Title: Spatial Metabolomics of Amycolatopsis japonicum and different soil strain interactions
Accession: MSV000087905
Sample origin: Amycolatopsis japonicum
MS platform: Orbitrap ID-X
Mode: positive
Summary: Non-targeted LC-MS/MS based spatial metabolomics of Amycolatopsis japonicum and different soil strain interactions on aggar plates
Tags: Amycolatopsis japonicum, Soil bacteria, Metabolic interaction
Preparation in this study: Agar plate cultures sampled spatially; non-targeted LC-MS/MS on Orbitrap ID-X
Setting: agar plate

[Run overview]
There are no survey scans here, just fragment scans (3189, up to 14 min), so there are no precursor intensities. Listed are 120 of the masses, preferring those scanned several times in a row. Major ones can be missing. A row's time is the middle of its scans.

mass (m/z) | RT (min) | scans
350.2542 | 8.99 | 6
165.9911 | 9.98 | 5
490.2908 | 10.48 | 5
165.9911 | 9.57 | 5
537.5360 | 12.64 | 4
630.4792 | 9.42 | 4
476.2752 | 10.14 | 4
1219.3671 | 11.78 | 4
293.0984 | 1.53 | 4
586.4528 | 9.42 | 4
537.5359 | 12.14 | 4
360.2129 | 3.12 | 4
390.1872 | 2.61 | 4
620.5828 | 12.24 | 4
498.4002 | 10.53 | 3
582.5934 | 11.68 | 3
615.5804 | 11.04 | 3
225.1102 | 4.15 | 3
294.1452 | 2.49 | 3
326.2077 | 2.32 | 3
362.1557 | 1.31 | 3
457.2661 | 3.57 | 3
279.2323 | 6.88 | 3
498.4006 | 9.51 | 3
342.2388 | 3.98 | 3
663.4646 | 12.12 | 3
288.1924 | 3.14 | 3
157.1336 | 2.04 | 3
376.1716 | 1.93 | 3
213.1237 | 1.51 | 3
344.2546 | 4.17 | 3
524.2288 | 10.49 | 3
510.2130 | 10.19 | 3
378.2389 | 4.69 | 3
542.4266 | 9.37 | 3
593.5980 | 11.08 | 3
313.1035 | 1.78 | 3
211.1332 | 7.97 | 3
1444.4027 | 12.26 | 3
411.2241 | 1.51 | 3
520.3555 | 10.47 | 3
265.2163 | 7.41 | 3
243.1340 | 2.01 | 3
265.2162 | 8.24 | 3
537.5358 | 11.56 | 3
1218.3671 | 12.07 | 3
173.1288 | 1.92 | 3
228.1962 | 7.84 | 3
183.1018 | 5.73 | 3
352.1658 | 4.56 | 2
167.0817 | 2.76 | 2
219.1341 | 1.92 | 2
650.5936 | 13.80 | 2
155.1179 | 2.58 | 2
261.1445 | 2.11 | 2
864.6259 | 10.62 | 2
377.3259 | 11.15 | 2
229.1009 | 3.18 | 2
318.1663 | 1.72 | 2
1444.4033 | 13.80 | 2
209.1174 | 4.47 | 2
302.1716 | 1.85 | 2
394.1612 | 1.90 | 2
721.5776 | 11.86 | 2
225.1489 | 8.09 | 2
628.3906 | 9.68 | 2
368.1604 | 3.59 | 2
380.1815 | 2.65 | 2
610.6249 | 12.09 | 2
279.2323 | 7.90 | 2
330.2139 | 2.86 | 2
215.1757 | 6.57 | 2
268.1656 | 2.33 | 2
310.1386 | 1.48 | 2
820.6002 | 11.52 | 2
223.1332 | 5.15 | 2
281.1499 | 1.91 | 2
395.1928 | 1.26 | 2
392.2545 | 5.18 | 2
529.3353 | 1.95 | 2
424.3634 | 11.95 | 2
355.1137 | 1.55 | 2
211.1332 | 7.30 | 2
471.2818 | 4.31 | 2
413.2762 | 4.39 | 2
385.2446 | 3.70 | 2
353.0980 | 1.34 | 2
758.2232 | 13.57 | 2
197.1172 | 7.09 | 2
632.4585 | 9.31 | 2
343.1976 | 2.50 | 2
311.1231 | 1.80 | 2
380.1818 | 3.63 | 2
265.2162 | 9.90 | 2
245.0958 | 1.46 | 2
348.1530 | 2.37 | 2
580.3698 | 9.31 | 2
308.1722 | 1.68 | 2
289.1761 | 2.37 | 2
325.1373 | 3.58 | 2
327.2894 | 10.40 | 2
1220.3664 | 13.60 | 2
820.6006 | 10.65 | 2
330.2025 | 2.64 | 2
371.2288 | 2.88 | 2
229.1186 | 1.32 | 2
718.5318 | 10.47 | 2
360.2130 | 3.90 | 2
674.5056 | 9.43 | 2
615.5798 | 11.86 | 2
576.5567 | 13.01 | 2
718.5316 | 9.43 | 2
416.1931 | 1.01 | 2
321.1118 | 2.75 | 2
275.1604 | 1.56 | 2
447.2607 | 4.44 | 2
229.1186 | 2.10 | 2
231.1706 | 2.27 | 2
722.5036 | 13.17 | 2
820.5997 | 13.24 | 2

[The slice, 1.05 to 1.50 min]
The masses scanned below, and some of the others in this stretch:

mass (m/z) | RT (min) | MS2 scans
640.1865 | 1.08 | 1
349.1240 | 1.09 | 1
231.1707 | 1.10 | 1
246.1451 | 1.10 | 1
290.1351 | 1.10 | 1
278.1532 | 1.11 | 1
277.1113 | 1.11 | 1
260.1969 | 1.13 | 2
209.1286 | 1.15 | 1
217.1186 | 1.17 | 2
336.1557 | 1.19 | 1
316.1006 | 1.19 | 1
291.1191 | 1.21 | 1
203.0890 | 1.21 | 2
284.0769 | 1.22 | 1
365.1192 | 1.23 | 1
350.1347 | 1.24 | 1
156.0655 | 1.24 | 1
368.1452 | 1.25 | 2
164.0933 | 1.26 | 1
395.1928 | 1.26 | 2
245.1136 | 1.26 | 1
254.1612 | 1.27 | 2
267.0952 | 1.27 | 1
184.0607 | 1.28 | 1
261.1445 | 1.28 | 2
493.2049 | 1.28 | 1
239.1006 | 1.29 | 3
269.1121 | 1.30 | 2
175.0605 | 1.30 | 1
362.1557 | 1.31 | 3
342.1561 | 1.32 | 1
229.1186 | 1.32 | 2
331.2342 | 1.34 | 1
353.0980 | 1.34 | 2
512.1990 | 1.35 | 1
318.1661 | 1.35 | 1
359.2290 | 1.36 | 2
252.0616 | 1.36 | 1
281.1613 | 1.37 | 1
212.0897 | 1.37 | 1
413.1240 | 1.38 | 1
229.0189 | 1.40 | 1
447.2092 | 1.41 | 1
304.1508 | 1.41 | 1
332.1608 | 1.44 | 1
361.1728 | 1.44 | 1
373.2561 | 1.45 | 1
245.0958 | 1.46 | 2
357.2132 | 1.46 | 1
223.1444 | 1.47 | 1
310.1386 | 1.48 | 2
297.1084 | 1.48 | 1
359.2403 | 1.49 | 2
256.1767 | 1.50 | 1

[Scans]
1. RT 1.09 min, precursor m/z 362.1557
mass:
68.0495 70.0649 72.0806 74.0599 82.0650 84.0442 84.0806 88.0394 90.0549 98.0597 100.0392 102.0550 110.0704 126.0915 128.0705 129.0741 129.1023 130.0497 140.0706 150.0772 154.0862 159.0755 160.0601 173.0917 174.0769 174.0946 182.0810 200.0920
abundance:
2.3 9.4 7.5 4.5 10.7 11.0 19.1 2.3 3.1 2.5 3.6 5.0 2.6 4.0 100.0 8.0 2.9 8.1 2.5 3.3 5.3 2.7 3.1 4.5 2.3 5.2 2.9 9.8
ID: Ion formula probably C14H24N3O8+. A better scan would help confirm this. (p = 0.70).
Peaks: 70.0649 C4H8N+; 72.0806 C4H10N+; 74.0599 C3H8NO+; 82.0650 C5H8N+; 84.0442 C4H6NO+; 84.0806 C5H10N+; 102.0550 C4H8NO2+; 126.0915 C7H12NO+; 128.0705 C6H10NO2+; 130.0497 C5H8NO3+; 154.0862 C8H12NO2+; 173.0917 C7H13N2O3+; 200.0920 C9H14NO4+

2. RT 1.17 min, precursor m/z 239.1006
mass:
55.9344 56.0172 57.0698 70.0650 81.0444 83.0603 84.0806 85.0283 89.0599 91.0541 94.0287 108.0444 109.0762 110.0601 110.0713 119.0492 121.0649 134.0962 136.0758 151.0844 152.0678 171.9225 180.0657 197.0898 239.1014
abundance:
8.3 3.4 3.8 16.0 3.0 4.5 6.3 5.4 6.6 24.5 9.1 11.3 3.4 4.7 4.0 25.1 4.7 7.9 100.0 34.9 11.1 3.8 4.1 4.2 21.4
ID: [M+Na]+ of C9H16N2O4, probably 2,5-Bis(acetylamino)pentanoic acid, CC(=O)NCCCC(NC(C)=O)C(=O)O. (p = 0.86). Class: Carboxylic acids and derivatives. A better scan would help confirm this.
Peaks: 70.0650 C4H8N+; 83.0603 C4H7N2+; 84.0806 C5H10N+; 85.0283 C4H5O2+; 89.0599 C4H9O2+; 91.0541 C7H7+; 94.0287 C5H4NO+; 108.0444 C6H6NO+; 110.0601 C6H8NO+; 119.0492 C8H7O+; 121.0649 C8H9O+; 136.0758 C8H10NO+; 151.0844 C6H12N2NaO+ (loss of C3H4O3); 152.0678 C6H11NNaO2+ (loss of C3H5NO2); 180.0657 C9H10NO3+; 197.0898 C7H14N2NaO3+ (loss of C2H2O); 239.1014 precursor
Candidates for C9H16N2O4 [M+Na]+, with the chance of each: 2,5-Bis(acetylamino)pentanoic acid, CC(=O)NCCCC(NC(C)=O)C(=O)O 86%; something else 14%

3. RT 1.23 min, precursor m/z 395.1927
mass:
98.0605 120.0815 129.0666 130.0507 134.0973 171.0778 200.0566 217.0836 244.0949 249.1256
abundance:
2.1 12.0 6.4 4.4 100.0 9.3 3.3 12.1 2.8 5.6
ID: C18H27N4O6+; most likely C18H26N4O6 as [M+H]+. No structure assigned. A better scan would help confirm this. (p = 0.91).
Peaks: 120.0815 C8H10N+; 129.0666 C5H9N2O2+; 130.0507 C5H8NO3+; 134.0973 C9H12N+; 217.0836 C11H11N3O2+•

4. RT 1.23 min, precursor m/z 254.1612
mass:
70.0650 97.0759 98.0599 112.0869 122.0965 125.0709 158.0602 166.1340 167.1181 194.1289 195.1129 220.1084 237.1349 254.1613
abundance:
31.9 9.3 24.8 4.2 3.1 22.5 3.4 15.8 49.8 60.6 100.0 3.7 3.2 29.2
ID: The ion is C11H20N5O2+. (p = 1.00).
Peaks: 70.0650 C4H8N+; 97.0759 C5H9N2+; 98.0599 C5H8NO+; 112.0869 C5H10N3+; 125.0709 C6H9N2O+; 166.1340 C9H16N3+ (loss of C2H4N2O2); 167.1181 C9H15N2O+ (loss of C2H5N3O); 194.1289 C10H16N3O+ (loss of CH4N2O); 195.1129 C10H15N2O2+ (loss of CH5N3); 254.1613 precursor

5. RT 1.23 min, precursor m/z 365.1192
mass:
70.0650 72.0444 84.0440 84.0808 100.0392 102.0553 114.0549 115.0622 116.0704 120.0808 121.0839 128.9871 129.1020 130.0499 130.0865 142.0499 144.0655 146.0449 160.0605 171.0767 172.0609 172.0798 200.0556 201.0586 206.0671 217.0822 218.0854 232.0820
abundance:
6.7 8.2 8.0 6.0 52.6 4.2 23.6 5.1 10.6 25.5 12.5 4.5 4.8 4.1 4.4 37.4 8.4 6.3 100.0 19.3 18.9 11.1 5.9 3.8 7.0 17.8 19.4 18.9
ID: C13H21N2O10+; most likely C13H20N2O10 as [M+H]+. No structure assigned. (p = 0.93). Class: Carboxylic acids and derivatives.
Peaks: 70.0650 C4H8N+; 72.0444 C3H6NO+; 84.0440 C4H6NO+; 84.0808 C5H10N+; 100.0392 C4H6NO2+; 102.0553 C4H8NO2+; 114.0549 C5H8NO2+; 116.0704 C5H10NO2+; 120.0808 C8H10N+; 129.1020 C6H13N2O+; 130.0499 C5H8NO3+; 130.0865 C6H12NO2+; 142.0499 C6H8NO3+; 144.0655 C6H10NO3+; 146.0449 C5H8NO4+; 160.0605 C6H10NO4+; 171.0767 C7H11N2O3+; 172.0609 C7H10NO4+; 200.0556 C8H10NO5+; 217.0822 C8H13N2O5+; 232.0820 C9H14NO6+

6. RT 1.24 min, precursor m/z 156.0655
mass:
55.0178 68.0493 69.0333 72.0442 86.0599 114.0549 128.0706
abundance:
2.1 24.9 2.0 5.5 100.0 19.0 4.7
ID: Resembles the [M+H-H2O]+ spectrum of Alaremycin 2 (CC(=O)NC(C)C(=O)CCC(=O)O, m/z 170.0812); the precursor differs by -CH2. That gives C7H10NO3+. The formula is firmer than the structure.
Peaks: 55.0178 C3H3O+; 68.0493 C4H6N+ (loss of C3H4O3); 69.0333 C4H5O+ (loss of C3H5NO2); 72.0442 C3H6NO+ (loss of C4H4O2); 86.0599 C4H8NO+ (loss of C3H2O2); 114.0549 C5H8NO2+ (loss of C2H2O); 128.0706 C6H10NO2+ (loss of CO)

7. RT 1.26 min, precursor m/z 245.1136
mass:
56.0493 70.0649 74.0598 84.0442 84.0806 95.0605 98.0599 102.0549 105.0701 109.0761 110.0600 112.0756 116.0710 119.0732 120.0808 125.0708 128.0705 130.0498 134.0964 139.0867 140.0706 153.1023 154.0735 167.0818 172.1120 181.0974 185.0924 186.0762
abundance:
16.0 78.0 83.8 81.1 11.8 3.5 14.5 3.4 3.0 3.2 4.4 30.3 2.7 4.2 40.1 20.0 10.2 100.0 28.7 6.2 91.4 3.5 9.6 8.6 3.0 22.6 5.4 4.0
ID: The ion is C10H17N2O5+. (p = 0.93). Class: Carboxylic acids and derivatives.
Peaks: 56.0493 C3H6N+; 70.0649 C4H8N+; 74.0598 C3H8NO+; 84.0442 C4H6NO+; 84.0806 C5H10N+; 98.0599 C5H8NO+; 110.0600 C6H8NO+; 112.0756 C6H10NO+; 120.0808 C8H10N+; 125.0708 C6H9N2O+; 128.0705 C6H10NO2+; 130.0498 C5H8NO3+; 134.0964 C9H12N+; 139.0867 C7H11N2O+; 140.0706 C7H10NO2+; 167.0818 C8H11N2O2+ (loss of C2H6O3); 181.0974 C9H13N2O2+ (loss of CH2O2 + H2O); 185.0924 C8H13N2O3+ (loss of C2H4O2); 186.0762 C8H12NO4+ (loss of C2H5NO)

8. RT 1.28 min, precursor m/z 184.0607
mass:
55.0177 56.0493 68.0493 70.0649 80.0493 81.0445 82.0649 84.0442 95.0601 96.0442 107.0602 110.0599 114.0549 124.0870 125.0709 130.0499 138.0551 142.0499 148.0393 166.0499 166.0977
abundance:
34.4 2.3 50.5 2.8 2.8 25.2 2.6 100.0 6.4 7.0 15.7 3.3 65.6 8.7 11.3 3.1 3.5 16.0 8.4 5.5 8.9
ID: The ion is C8H10NO4+. (p = 0.99).
Peaks: 55.0177 C3H3O+; 68.0493 C4H6N+; 84.0442 C4H6NO+; 96.0442 C5H6NO+ (loss of C3H4O3); 114.0549 C5H8NO2+ (loss of C3H2O2); 142.0499 C6H8NO3+ (loss of C2H2O); 148.0393 C8H6NO2+ (loss of 2 H2O); 166.0499 C8H8NO3+ (loss of H2O)

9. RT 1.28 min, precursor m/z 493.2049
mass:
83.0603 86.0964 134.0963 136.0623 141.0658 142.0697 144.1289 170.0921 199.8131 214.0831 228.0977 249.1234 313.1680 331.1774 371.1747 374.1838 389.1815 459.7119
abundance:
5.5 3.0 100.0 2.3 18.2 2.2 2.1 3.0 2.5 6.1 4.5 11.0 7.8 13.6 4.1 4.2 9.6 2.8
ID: Candidate ion formulas, none certain: C21H29N6O8+ 0.09. Low-mass fragments fit 141.0658 C6H9N2O2+, 134.0963 C9H12N+, 83.0603 C4H7N2+.

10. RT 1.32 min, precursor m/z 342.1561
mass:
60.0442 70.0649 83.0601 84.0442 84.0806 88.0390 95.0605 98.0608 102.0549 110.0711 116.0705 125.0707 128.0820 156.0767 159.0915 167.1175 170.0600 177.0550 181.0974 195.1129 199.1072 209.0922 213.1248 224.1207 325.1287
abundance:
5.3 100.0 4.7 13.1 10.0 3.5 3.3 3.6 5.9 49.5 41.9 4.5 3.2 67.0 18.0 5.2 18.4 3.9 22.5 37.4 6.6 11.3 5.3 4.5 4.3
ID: Ion formula probably C17H20N5O3+. (p = 0.81).
Peaks: 60.0442 C2H6NO+; 70.0649 C4H8N+; 83.0601 C4H7N2+; 84.0442 C4H6NO+; 84.0806 C5H10N+; 102.0549 C4H8NO2+; 110.0711 C5H8N3+; 116.0705 C5H10NO2+; 125.0707 C6H9N2O+; 156.0767 C6H10N3O2+; 159.0915 C10H11N2+; 167.1175 C9H15N2O+; 170.0600 C11H8NO+; 181.0974 C9H13N2O2+; 195.1129 C10H15N2O2+; 199.1072 C9H15N2O3+; 209.0922 C10H13N2O3+; 325.1287 C17H17N4O3+ (loss of NH3)

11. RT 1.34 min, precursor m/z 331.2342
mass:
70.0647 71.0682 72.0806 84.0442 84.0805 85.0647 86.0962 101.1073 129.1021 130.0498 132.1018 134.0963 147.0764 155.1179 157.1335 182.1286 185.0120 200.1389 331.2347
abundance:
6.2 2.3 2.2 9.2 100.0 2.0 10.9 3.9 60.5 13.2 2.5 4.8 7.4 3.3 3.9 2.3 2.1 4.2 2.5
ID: Tentatively Lys-Ala-Leu, CC(C)CC(NC(=O)C(C)NC(=O)C(N)CCCCN)C(=O)O or a related isomer (C15H30N4O4, [M+H]+). (p = 0.52). Class: Polypeptides.
Peaks: 70.0647 C4H8N+; 84.0442 C4H6NO+; 84.0805 C5H10N+; 86.0962 C5H12N+; 129.1021 C6H13N2O+; 130.0498 C5H8NO3+; 134.0963 C9H12N+; 147.0764 C5H11N2O3+; 200.1389 C9H18N3O2+; 331.2347 precursor

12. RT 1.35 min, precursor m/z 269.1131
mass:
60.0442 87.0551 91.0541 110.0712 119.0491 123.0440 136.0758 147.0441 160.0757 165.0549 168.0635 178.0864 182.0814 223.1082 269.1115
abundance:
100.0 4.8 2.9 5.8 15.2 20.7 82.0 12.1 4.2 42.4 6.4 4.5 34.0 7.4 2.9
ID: C12H16N2O5, seen as [M+H]+. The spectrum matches Ser-Tyr, NC(CO)C(=O)NC(Cc1ccc(O)cc1)C(=O)O (MSI level 2).
Peaks: 60.0442 C2H6NO+; 87.0551 C3H7N2O+; 119.0491 C8H7O+; 123.0440 C7H7O2+; 136.0758 C8H10NO+ tyrosine immonium; 147.0441 C9H7O2+; 160.0757 C10H10NO+; 165.0549 C9H9O3+ (piece *C(Cc1ccc(O)cc1)C(=O)O); 178.0864 C10H12NO2+ (loss of C2H5NO3); 182.0814 C9H12NO3+ (piece *NC(Cc1ccc(O)cc1)C(=O)O); 223.1082 C11H15N2O3+ (loss of CH2O2); 269.1115 precursor

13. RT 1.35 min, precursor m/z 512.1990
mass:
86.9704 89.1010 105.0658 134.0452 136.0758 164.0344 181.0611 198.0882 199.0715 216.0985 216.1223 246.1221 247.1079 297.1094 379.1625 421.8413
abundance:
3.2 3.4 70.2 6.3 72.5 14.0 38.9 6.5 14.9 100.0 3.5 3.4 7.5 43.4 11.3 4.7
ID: C21H30N5O10+; most likely C21H29N5O10 as [M+H]+. No structure assigned. (p = 0.99). Class: Polypeptides.
Peaks: 105.0658 C3H9N2O2+; 136.0758 C8H10NO+; 164.0344 C8H6NO3+; 181.0611 C8H9N2O3+; 199.0715 C8H11N2O4+; 216.0985 C8H14N3O4+; 247.1079 C13H15N2O3+
Candidates for C21H29N5O10 [M+H]+, with the chance of each: NC(=O)CCC(NC(=O)C(N)CO)C(=O)NC(Cc1ccc(O)cc1)C(=O)NC(CC(=O)O)C(=O)O (in silico) 19%; something else 81%

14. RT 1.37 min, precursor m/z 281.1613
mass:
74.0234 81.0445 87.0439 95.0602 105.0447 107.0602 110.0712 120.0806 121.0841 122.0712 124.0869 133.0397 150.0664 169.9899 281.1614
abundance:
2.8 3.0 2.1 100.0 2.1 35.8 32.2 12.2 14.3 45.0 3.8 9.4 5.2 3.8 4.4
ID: C13H21N4O3+; most likely C13H20N4O3 as [M+H]+. No structure assigned. (p = 0.97).
Peaks: 95.0602 C5H7N2+; 107.0602 C6H7N2+; 110.0712 C5H8N3+; 120.0806 C8H10N+; 122.0712 C6H8N3+; 133.0397 C7H5N2O+; 150.0664 C7H8N3O+; 281.1614 precursor

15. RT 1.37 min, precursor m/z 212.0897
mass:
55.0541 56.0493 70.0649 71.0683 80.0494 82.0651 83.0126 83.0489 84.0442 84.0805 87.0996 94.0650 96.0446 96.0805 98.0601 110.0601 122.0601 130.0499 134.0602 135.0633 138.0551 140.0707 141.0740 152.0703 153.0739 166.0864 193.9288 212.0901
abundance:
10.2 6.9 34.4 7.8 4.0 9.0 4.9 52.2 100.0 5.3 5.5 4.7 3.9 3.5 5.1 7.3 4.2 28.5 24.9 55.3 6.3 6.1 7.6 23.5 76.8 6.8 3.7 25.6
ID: C8H15NNaO4+; most likely C8H15NO4 as [M+Na]+. No structure assigned. This ion alone may not settle the call. (p = 0.91).
Peaks: 55.0541 C4H7+; 56.0493 C3H6N+; 70.0649 C4H8N+; 80.0494 C5H6N+; 82.0651 C5H8N+; 83.0126 C4H3O2+; 83.0489 C5H7O+; 84.0442 C4H6NO+; 84.0805 C5H10N+; 94.0650 C6H8N+; 98.0601 C5H8NO+; 110.0601 C6H8NO+; 122.0601 C7H8NO+; 130.0499 C5H8NO3+ (loss of C3H7NaO); 134.0602 C8H8NO+; 138.0551 C7H8NO2+; 140.0707 C7H10NO2+; 152.0703 C8H10NO2+; 212.0901 precursor

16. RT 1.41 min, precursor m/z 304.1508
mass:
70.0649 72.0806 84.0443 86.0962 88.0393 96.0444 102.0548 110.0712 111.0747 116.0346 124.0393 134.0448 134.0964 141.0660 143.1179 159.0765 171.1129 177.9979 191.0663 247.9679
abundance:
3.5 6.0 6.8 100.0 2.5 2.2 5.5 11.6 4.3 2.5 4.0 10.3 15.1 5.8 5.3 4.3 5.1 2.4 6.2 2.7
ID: C12H22N3O6+; most likely C12H21N3O6 as [M+H]+. No structure assigned. (p = 1.00).
Peaks: 72.0806 C4H10N+; 84.0443 C4H6NO+; 86.0962 C5H12N+; 102.0548 C4H8NO2+; 110.0712 C5H8N3+; 124.0393 C6H6NO2+; 134.0448 C4H8NO4+; 134.0964 C9H12N+; 141.0660 C6H9N2O2+; 143.1179 C7H15N2O+; 159.0765 C6H11N2O3+; 171.1129 C8H15N2O2+; 191.0663 C6H11N2O5+
Candidates for C12H21N3O6 [M+H]+, with the chance of each: Leu-Gly-Asp, CC(C)CC(N)C(=O)NCC(=O)NC(CC(=O)O)C(=O)O 7%; Ile-Gly-Asp, CCC(C)C(N)C(=O)NCC(=O)NC(CC(=O)O)C(=O)O 6%; something else 87%

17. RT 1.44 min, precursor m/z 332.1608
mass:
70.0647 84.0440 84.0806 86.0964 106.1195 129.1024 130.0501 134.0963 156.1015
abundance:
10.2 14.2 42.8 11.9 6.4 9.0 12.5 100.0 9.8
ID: Ion formula probably C17H22N3O4+. (p = 0.78).
Peaks: 70.0647 C4H8N+; 84.0440 C4H6NO+; 84.0806 C5H10N+; 86.0964 C5H12N+; 129.1024 C6H13N2O+; 130.0501 C5H8NO3+; 134.0963 C9H12N+; 156.1015 C8H14NO2+

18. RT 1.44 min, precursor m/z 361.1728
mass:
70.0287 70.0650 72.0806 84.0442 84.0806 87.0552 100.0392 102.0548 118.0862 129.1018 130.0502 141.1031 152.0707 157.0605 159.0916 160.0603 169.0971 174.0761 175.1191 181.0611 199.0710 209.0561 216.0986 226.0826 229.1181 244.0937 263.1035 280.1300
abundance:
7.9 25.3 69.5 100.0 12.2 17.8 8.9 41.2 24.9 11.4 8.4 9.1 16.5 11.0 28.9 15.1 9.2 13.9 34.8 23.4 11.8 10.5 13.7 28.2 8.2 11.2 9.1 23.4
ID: C14H25N4O7+; most likely C14H24N4O7 as [M+H]+. No structure assigned. (p = 0.95).
Peaks: 70.0287 C3H4NO+; 70.0650 C4H8N+; 72.0806 C4H10N+; 84.0442 C4H6NO+; 84.0806 C5H10N+; 87.0552 C3H7N2O+; 100.0392 C4H6NO2+; 102.0548 C4H8NO2+; 118.0862 C5H12NO2+; 129.1018 C6H13N2O+; 130.0502 C5H8NO3+; 152.0707 C8H10NO2+; 157.0605 C6H9N2O3+; 159.0916 C10H11N2+; 160.0603 C6H10NO4+; 169.0971 C8H13N2O2+; 174.0761 C7H12NO4+; 175.1191 C6H15N4O2+; 181.0611 C8H9N2O3+; 199.0710 C8H11N2O4+; 226.0826 C9H12N3O4+; 229.1181 C10H17N2O4+; 244.0937 C11H16O6+•
Candidates for C14H24N4O7 [M+H]+, with the chance of each: Glu-Asn-Val, CC(C)C(NC(=O)C(CC(N)=O)NC(=O)C(N)CCC(=O)O)C(=O)O 53%; something else 47%

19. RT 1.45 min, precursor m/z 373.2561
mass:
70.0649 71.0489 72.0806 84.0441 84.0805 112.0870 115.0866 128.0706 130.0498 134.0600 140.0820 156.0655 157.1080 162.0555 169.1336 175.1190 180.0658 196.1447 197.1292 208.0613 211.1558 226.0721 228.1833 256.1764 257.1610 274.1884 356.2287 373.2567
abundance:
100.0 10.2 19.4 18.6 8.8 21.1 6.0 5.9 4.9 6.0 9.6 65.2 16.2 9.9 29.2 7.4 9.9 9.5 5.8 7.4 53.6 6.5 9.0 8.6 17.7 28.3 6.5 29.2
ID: C16H33N6O4+; most likely C16H32N6O4 as [M+H]+. No structure assigned. (p = 0.94).
Peaks: 70.0649 C4H8N+; 71.0489 C4H7O+; 72.0806 C4H10N+; 84.0441 C4H6NO+; 84.0805 C5H10N+; 112.0870 C5H10N3+; 115.0866 C5H11N2O+; 128.0706 C6H10NO2+; 130.0498 C5H8NO3+; 134.0600 C8H8NO+; 140.0820 C6H10N3O+; 156.0655 C7H10NO3+; 157.1080 C6H13N4O+; 162.0555 C9H8NO2+; 169.1336 C9H17N2O+; 175.1190 C6H15N4O2+; 180.0658 C9H10NO3+; 196.1447 C10H18N3O+; 197.1292 C10H17N2O2+; 211.1558 C10H19N4O+; 256.1764 C11H22N5O2+; 257.1610 C11H21N4O3+; 356.2287 C16H30N5O4+ (loss of NH3); 373.2567 precursor
Candidates for C16H32N6O4 [M+H]+, with the chance of each: Arg-Val-Val, CC(C)C(NC(=O)C(NC(=O)C(N)CCCN=C(N)N)C(C)C)C(=O)O 50%; something else 50%

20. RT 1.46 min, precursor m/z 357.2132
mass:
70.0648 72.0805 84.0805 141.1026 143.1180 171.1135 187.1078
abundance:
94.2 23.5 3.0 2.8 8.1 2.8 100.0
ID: C16H29N4O5+; most likely C16H28N4O5 as [M+H]+. No structure assigned. (p = 1.00). Class: Polypeptides.
Peaks: 70.0648 C4H8N+; 72.0805 C4H10N+; 143.1180 C7H15N2O+; 187.1078 C8H15N2O3+
Candidates for C16H28N4O5 [M+H]+, with the chance of each: CC(NC(=O)C1CCCN1C(=O)C(C)NC(=O)C(N)C(C)C)C(=O)O 48%; CC(N)C(=O)NC(C(=O)N1CCCC1C(=O)NC(C)C(=O)O)C(C)C 15%; something else 37%

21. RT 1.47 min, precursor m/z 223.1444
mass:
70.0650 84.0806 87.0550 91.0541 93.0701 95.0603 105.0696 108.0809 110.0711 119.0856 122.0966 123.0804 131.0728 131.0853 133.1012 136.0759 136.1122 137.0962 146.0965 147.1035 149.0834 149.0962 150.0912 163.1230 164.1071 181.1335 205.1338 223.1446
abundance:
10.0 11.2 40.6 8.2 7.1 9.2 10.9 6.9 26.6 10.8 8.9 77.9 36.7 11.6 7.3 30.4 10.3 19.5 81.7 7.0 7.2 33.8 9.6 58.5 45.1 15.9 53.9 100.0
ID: The ion is C12H19N2O2+. (p = 0.98).
Peaks: 70.0650 C4H8N+; 84.0806 C5H10N+; 87.0550 C3H7N2O+; 91.0541 C7H7+; 93.0701 C7H9+; 95.0603 C5H7N2+; 105.0696 C8H9+; 108.0809 C7H10N+; 119.0856 C9H11+; 122.0966 C8H12N+; 123.0804 C8H11O+; 131.0728 C9H9N+•; 131.0853 C10H11+ (loss of C2H8N2O2); 133.1012 C10H13+ (loss of C2H6N2O2); 136.0759 C8H10NO+ (loss of C4H9NO); 136.1122 C9H14N+ (loss of C3H5NO2); 137.0962 C9H13O+ (loss of C3H6N2O); 146.0965 C10H12N+ (loss of C2H7NO2); 149.0962 C10H13O+ (loss of C2H6N2O); 150.0912 C9H12NO+ (loss of C3H7NO); 163.1230 C10H15N2+ (loss of C2H4O2); 164.1071 C10H14NO+ (loss of C2H5NO); 181.1335 C10H17N2O+ (loss of C2H2O); 205.1338 C12H17N2O+ (loss of H2O); 223.1446 precursor

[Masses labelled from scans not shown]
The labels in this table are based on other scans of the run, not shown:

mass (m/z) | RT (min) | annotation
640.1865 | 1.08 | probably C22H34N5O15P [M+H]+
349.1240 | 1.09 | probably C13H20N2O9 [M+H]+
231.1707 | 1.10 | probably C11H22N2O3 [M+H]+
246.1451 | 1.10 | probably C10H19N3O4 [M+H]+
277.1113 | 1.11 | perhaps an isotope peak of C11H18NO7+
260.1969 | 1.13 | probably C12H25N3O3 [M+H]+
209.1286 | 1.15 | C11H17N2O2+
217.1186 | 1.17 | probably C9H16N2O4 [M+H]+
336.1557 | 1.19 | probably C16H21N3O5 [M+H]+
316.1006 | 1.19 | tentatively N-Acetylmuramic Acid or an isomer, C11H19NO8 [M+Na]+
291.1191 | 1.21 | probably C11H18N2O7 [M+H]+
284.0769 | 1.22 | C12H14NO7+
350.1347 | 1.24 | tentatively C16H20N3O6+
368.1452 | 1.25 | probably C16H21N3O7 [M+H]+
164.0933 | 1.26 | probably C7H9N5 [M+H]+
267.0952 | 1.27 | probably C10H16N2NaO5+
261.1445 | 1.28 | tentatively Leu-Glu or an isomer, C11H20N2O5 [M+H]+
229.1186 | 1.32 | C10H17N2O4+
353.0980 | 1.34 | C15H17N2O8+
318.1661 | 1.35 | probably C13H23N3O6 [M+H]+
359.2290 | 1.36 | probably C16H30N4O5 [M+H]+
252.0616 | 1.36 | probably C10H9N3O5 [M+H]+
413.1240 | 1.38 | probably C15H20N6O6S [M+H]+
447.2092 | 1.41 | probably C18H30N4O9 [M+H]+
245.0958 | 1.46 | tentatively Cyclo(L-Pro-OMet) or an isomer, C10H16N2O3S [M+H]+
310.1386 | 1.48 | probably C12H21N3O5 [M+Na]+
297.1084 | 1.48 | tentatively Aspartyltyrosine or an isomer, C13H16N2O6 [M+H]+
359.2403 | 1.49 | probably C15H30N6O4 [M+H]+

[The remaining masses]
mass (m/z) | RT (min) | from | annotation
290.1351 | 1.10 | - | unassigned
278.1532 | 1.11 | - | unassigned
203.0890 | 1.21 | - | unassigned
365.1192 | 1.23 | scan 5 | probably C13H20N2O10 [M+H]+
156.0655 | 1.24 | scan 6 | C7H10NO3+
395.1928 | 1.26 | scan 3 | probably C18H26N4O6 [M+H]+
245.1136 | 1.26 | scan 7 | C10H17N2O5+
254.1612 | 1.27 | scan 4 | C11H20N5O2+
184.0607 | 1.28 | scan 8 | C8H10NO4+
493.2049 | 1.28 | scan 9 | unassigned
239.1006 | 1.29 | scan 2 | likely 2,5-Bis(acetylamino)pentanoic acid, C9H16N2O4 [M+Na]+
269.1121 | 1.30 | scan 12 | putatively Ser-Tyr, C12H16N2O5 [M+H]+
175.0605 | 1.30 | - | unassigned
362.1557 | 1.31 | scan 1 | tentatively C14H24N3O8+
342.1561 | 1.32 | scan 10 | tentatively C17H20N5O3+
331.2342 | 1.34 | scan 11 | tentatively Lys-Ala-Leu or an isomer, C15H30N4O4 [M+H]+
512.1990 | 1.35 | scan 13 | probably C21H29N5O10 [M+H]+
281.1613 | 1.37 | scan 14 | probably C13H20N4O3 [M+H]+
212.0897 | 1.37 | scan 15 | probably C8H15NO4 [M+Na]+
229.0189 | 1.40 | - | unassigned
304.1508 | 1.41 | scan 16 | probably C12H21N3O6 [M+H]+
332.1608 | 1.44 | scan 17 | tentatively C17H22N3O4+
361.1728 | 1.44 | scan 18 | probably C14H24N4O7 [M+H]+
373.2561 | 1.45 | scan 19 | probably C16H32N6O4 [M+H]+
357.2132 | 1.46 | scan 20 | probably C16H28N4O5 [M+H]+
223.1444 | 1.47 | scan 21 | C12H19N2O2+
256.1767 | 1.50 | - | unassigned